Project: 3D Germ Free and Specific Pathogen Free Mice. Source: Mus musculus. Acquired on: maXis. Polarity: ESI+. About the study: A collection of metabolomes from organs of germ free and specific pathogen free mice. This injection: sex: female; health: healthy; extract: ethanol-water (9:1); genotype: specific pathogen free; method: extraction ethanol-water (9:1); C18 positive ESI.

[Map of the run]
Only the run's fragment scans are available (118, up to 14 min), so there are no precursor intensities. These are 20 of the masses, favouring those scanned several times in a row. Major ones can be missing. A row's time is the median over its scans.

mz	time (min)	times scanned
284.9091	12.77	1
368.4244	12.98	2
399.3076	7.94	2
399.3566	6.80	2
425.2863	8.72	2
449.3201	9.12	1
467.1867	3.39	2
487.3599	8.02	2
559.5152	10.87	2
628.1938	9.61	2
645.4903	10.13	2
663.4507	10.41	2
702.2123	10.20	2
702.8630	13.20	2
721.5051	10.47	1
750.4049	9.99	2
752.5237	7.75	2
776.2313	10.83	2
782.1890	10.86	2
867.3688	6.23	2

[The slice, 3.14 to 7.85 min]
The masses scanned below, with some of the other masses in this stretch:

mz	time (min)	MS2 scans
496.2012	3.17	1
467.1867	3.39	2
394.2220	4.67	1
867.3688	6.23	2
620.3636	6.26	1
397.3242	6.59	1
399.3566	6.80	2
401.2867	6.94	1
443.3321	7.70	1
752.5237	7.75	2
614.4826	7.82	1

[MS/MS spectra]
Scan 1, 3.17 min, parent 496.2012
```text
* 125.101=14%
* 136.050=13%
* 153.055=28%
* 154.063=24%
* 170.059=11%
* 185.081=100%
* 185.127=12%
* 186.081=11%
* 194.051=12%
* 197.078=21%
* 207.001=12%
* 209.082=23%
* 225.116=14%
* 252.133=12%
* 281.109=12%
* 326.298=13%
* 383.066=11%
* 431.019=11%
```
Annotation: C20H34NO13+; most likely C20H30O13 as [M+NH4]+. No structure assigned. Confidence 0.96.
Structure candidates for C20H30O13 [M+NH4]+, most likely first:
- COc1cc(OC2OC(COC3OCC(O)C(O)C3O)C(O)C(O)C2O)cc(OC)c1OC, p=19%
- Kelampayoside A, COc1cc(OC2OC(COC3OCC(O)(CO)C3O)C(O)C(O)C2O)cc(OC)c1OC, p=11%
- COc1cc(OC2OC(COC3OC(CO)C(O)C3O)C(O)C(O)C2O)cc(OC)c1OC, p=9%
- something else, p=61%
Peaks:
- 153.055 C8H9O3+
- 154.063 C8H10O3+•
- 185.081 C9H13O4+
- 207.001 C5H5NO8+•
- 209.082 C11H13O4+
- 225.116 C15H15NO+•

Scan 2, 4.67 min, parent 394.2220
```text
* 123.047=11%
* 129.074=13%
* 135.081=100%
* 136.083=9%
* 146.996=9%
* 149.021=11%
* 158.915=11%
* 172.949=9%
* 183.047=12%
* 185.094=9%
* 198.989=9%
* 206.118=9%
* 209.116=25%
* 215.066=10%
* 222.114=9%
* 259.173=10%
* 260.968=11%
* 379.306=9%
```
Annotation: Likely Bisphenol A bis(2,3-dihydroxypropyl) ether, CC(C)(c1ccc(OCC(O)CO)cc1)c1ccc(OCC(O)CO)cc1 or a close isomer (C21H28O6, [M+NH4]+). Confidence 0.72. Likely class: Benzene and substituted derivatives.
Structure candidates for C21H28O6 [M+NH4]+, most likely first:
- Bisphenol A bis(2,3-dihydroxypropyl) ether, CC(C)(c1ccc(OCC(O)CO)cc1)c1ccc(OCC(O)CO)cc1, p=43%
- something else, p=57%
Peaks:
- 135.081 C9H11O+
- 206.118 C12H16NO2+ loss of C9H16O4
- 209.116 C12H17O3+ loss of C9H15NO3
- 222.114 C12H16NO3+ loss of C9H16O3

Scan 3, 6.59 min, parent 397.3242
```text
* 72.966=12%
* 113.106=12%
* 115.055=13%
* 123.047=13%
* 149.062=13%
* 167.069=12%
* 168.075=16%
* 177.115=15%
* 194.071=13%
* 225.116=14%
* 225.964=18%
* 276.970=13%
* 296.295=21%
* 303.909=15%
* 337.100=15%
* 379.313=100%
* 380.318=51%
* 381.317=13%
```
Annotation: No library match. Formula: undetermined. Mass differences fit H2O to 379.313. By mass alone: 113.106 C6H13N2+.

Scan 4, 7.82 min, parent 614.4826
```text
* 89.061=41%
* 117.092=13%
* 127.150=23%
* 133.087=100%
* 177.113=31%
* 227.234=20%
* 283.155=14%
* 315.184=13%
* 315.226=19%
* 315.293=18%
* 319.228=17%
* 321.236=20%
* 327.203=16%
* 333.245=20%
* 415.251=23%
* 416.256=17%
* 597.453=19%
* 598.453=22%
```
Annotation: Composition C31H68NO10+; not identified further.

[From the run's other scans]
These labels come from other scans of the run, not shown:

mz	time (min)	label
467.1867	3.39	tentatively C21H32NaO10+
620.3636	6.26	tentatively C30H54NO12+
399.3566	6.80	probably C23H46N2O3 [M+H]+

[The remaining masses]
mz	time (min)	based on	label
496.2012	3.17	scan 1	probably C20H30O13 [M+NH4]+
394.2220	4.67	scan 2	likely Bisphenol A bis(2,3-dihydroxypropyl) ether or an isomer, C21H28O6 [M+NH4]+, usually a lab contaminant
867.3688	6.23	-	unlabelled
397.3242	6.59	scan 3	unlabelled
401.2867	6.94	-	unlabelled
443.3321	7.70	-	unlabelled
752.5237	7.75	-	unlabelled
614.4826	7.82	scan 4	probably C31H68NO10+